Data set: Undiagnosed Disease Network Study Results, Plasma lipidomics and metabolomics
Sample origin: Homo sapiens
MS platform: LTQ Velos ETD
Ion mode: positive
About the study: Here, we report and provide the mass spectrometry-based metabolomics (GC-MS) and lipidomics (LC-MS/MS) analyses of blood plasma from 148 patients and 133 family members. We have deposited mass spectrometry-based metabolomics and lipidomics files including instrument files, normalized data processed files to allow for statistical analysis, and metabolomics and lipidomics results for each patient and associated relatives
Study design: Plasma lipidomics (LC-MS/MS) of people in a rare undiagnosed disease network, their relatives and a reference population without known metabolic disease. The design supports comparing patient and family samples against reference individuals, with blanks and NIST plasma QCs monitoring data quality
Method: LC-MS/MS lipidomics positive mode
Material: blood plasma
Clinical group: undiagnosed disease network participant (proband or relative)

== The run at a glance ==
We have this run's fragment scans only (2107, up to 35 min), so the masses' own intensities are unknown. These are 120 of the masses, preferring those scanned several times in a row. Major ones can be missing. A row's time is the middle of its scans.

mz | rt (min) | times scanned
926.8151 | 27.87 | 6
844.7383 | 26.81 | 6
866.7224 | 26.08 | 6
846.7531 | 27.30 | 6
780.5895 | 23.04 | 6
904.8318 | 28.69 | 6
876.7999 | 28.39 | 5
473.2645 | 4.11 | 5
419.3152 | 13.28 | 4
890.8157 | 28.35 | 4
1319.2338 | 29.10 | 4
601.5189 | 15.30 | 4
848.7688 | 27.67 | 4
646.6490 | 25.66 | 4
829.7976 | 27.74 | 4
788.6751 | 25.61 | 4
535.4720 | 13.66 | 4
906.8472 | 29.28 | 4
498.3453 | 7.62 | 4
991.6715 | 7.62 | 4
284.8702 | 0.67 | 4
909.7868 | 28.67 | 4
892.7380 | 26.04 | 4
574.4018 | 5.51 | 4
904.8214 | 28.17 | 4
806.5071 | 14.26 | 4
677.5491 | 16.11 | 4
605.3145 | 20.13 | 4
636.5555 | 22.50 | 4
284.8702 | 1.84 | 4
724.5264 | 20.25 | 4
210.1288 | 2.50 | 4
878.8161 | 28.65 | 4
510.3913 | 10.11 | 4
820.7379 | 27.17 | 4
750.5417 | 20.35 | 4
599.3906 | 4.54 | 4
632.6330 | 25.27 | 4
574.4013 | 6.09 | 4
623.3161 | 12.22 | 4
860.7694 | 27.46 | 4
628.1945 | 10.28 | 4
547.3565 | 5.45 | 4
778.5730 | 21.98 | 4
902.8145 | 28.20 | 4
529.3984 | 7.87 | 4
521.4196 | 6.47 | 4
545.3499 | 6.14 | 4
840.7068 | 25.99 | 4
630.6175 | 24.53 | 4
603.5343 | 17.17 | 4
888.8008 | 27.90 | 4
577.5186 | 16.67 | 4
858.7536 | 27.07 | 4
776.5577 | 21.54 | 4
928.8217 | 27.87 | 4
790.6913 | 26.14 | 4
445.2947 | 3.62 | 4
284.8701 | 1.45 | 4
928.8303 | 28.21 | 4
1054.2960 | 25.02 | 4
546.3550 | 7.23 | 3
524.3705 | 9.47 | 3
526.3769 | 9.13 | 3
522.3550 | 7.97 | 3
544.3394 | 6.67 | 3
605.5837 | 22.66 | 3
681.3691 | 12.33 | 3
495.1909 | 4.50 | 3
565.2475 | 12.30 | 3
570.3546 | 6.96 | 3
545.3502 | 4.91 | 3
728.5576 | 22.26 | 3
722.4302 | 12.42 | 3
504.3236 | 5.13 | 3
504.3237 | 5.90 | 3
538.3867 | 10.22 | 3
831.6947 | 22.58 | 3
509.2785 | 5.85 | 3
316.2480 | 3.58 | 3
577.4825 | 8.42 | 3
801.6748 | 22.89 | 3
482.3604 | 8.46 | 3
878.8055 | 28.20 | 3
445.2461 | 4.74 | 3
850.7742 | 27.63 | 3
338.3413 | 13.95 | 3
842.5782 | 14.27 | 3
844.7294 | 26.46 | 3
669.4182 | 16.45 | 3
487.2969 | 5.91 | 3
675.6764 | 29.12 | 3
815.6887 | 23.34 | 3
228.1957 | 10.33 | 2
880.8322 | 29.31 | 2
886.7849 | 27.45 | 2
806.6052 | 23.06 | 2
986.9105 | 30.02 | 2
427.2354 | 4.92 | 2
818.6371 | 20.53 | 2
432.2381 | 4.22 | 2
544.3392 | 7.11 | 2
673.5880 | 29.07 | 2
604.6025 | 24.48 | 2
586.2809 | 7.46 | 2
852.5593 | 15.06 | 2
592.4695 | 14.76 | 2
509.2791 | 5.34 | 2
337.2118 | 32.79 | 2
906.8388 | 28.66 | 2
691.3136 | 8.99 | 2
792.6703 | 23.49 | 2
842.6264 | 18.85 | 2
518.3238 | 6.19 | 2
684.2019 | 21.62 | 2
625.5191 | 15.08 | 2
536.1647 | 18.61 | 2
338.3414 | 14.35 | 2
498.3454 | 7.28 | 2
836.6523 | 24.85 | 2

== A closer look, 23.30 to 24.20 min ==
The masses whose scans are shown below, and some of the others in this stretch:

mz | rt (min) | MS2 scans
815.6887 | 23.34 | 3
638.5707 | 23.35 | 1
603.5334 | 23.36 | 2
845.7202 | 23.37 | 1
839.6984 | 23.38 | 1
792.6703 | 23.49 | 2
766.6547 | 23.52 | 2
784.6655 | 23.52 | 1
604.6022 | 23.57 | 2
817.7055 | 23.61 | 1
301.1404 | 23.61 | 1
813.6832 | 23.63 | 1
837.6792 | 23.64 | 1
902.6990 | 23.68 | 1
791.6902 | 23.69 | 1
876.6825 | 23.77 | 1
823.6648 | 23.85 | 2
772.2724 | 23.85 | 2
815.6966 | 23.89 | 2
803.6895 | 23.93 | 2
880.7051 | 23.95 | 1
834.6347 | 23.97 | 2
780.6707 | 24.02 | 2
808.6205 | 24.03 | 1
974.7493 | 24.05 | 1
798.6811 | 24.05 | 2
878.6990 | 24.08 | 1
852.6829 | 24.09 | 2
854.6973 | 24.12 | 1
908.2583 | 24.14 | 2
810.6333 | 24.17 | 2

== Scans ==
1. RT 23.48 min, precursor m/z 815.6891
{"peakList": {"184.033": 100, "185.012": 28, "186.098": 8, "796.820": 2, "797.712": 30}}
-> Tentative composition C47H94N2O6P+. The selected precursor is its M+2 isotope peak.

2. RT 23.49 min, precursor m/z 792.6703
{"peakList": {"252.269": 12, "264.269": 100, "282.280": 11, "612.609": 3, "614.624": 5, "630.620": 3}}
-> Likely the lipid HexCer 42:2;O2 (C48H91NO8, [M+H-H2O]+).
Peaks: 614.624 C42H80NO+ | 282.280 C18H36NO+ | 264.269 C18H34N+ | 252.269 C17H34N+

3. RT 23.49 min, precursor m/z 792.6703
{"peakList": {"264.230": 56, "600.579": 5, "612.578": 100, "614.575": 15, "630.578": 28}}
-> Tentative composition C48H90NO7+. This scan alone may not settle the call.

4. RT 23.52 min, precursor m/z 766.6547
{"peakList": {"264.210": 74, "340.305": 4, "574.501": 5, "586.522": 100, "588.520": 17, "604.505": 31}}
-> Ion formula C46H88NO7+; adduct and structure open. This scan alone may not settle the call.

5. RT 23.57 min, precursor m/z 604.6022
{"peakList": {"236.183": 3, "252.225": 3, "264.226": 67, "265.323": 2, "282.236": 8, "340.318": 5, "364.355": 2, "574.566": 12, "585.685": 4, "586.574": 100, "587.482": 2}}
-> Ion formula C40H78NO2+; adduct and structure open. This scan alone may not settle the call.

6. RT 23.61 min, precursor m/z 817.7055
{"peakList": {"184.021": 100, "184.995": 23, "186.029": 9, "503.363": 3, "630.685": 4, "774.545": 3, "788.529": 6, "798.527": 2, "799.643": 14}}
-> Tentative composition C47H96N2O6P+. The selected precursor is its M+2 isotope peak.

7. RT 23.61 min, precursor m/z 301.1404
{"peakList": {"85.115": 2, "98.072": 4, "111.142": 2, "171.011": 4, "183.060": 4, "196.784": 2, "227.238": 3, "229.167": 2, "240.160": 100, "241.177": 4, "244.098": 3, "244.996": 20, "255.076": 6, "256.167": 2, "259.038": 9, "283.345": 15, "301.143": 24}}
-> Ion formula C16H22NaO4+; adduct and structure open. Another ion of the same compound would help confirm this. Some main peaks are unassigned, so the spectrum may be mixed.

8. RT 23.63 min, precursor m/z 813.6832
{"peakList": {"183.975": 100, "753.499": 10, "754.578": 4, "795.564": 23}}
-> Tentative composition C47H94N2O6P+.

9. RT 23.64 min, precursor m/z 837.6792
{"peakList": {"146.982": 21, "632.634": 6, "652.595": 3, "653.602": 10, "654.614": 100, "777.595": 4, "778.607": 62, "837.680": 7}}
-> Likely the lipid SM 42:1;O2 (C47H95N2O6P, [M+Na]+).
Peaks: 837.680 precursor | 778.607 C44H86NNaO6P+ (C3H9N lost) | 654.614 C42H81NNaO2+ | 146.982 C2H5NaO4P+

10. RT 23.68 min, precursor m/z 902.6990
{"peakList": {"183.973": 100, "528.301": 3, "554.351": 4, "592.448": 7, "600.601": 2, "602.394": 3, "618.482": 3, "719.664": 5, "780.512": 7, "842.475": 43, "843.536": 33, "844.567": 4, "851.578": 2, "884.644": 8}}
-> Tentative composition C54H97NO7P+. This scan alone may not settle the call. Some main peaks are unassigned, so the spectrum may be mixed.

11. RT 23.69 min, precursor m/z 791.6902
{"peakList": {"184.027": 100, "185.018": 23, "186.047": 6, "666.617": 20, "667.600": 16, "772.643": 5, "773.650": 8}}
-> Tentative composition C45H94N2O6P+. The selected precursor is its M+2 isotope peak.

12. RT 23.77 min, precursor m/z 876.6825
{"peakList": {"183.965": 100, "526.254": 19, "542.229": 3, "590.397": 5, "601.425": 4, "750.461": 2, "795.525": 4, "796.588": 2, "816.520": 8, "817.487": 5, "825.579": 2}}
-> Ion C52H95NO7P+, likely [M+H]+ of C52H94NO7P; structure open. This scan alone may not settle the call.
Peaks: 590.397 C34H57NO5P+ | 183.965 C2H3NO7P+

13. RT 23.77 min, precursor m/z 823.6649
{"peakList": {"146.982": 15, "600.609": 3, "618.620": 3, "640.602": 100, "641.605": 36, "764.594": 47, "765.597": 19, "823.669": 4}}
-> Ion C46H93N2NaO6P+, likely [M+Na]+ of C46H93N2O6P; structure open.
Peaks: 823.669 precursor | 764.594 C43H84NNaO6P+ (C3H9N lost) | 146.982 C2H5NaO4P+

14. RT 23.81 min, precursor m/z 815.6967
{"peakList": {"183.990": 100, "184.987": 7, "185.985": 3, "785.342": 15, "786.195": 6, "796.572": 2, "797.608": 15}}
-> Tentative composition C47H96N2O6P+. This scan alone may not settle the call.

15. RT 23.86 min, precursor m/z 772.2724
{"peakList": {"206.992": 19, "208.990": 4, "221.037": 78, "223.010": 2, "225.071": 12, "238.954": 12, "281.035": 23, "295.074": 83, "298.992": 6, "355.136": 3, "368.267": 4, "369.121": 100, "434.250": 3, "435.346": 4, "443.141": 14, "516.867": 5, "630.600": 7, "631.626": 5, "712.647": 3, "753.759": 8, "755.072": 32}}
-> Likely siloxane background ion. This scan alone may not settle the call.

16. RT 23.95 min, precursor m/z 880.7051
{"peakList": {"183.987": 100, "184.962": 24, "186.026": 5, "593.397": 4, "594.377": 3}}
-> Tentative composition C52H97NO7P+. The selected precursor is its M+2 isotope peak.

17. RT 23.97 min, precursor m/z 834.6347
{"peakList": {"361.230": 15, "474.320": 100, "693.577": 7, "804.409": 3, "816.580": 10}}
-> Ion formula C49H89NO7P+; adduct and structure open. This scan alone may not settle the call.

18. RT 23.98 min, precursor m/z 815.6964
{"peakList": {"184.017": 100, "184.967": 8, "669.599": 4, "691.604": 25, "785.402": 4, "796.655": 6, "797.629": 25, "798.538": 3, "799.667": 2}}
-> Tentative composition C47H96N2O6P+. This scan alone may not settle the call.

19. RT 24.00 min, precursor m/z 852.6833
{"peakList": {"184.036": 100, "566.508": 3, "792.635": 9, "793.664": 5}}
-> Tentative composition C50H95NO7P+. This scan alone may not settle the call.

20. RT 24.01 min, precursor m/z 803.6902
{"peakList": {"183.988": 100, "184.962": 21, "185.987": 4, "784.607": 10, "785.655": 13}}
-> Tentative composition C46H94N2O6P+. The selected precursor is its M+2 isotope peak.

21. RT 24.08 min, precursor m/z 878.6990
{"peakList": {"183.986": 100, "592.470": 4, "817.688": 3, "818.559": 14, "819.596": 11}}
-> Tentative composition C52H97NO7P+. This scan alone may not settle the call.

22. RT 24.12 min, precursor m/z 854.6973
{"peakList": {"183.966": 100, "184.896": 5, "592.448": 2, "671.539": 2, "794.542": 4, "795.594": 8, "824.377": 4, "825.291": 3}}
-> Tentative composition C50H97NO7P+. This scan alone may not settle the call. Some main peaks are unassigned, so the spectrum may be mixed.

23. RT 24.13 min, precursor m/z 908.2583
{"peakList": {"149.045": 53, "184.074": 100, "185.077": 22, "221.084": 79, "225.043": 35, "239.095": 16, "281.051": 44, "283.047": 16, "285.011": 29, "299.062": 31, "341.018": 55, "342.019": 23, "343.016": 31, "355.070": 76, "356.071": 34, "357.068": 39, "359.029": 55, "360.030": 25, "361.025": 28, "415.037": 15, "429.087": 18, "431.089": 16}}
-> Fragments with one fitting formula: 149.045 C5H9O5+.

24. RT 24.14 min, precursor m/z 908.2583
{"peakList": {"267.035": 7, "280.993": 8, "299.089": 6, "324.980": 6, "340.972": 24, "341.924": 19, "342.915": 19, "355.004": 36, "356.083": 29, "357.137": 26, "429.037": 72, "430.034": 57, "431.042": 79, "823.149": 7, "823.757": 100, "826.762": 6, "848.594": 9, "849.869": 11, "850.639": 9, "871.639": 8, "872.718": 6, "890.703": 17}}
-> Likely siloxane background ion. This scan alone may not settle the call.

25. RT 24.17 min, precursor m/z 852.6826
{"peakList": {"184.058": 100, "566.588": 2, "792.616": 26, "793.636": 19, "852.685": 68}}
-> Ion formula C50H95NO7P+; adduct and structure open. This scan alone may not settle the call.

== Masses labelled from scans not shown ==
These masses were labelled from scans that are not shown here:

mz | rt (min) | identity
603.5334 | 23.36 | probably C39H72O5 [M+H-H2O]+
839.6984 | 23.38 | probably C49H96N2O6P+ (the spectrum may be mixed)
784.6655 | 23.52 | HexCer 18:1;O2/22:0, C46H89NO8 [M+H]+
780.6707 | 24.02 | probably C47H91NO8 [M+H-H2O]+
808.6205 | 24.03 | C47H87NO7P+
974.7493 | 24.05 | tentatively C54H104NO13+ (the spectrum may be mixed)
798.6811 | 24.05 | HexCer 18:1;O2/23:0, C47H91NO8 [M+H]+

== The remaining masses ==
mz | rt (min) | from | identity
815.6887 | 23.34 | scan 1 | perhaps an isotope peak of C47H94N2O6P+
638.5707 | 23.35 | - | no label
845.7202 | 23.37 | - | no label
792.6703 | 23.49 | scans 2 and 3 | likely HexCer 42:2;O2, C48H91NO8 [M+H-H2O]+
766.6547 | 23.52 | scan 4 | probably C46H88NO7+
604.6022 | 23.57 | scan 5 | probably C40H78NO2+
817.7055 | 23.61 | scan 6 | perhaps an isotope peak of C47H96N2O6P+
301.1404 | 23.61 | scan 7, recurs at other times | probably C16H22NaO4+ (the spectrum may be mixed) (perhaps background, or a peak's tail)
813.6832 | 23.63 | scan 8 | tentatively C47H94N2O6P+
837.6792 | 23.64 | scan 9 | likely SM 42:1;O2, C47H95N2O6P [M+Na]+
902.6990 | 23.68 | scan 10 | tentatively C54H97NO7P+ (the spectrum may be mixed)
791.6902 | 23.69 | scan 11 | perhaps an isotope peak of C45H94N2O6P+
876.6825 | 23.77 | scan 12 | probably C52H94NO7P [M+H]+
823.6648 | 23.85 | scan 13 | probably C46H93N2O6P [M+Na]+
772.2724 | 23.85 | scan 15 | probably a siloxane background ion
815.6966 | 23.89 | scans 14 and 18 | tentatively C47H96N2O6P+
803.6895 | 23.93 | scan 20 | perhaps an isotope peak of C46H94N2O6P+
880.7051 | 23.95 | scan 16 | perhaps an isotope peak of C52H97NO7P+
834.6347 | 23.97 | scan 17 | probably C49H89NO7P+
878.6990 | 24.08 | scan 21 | tentatively C52H97NO7P+
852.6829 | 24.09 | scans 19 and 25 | tentatively C50H95NO7P+
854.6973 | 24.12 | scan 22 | tentatively C50H97NO7P+ (the spectrum may be mixed)
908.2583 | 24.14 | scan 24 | probably a siloxane background ion
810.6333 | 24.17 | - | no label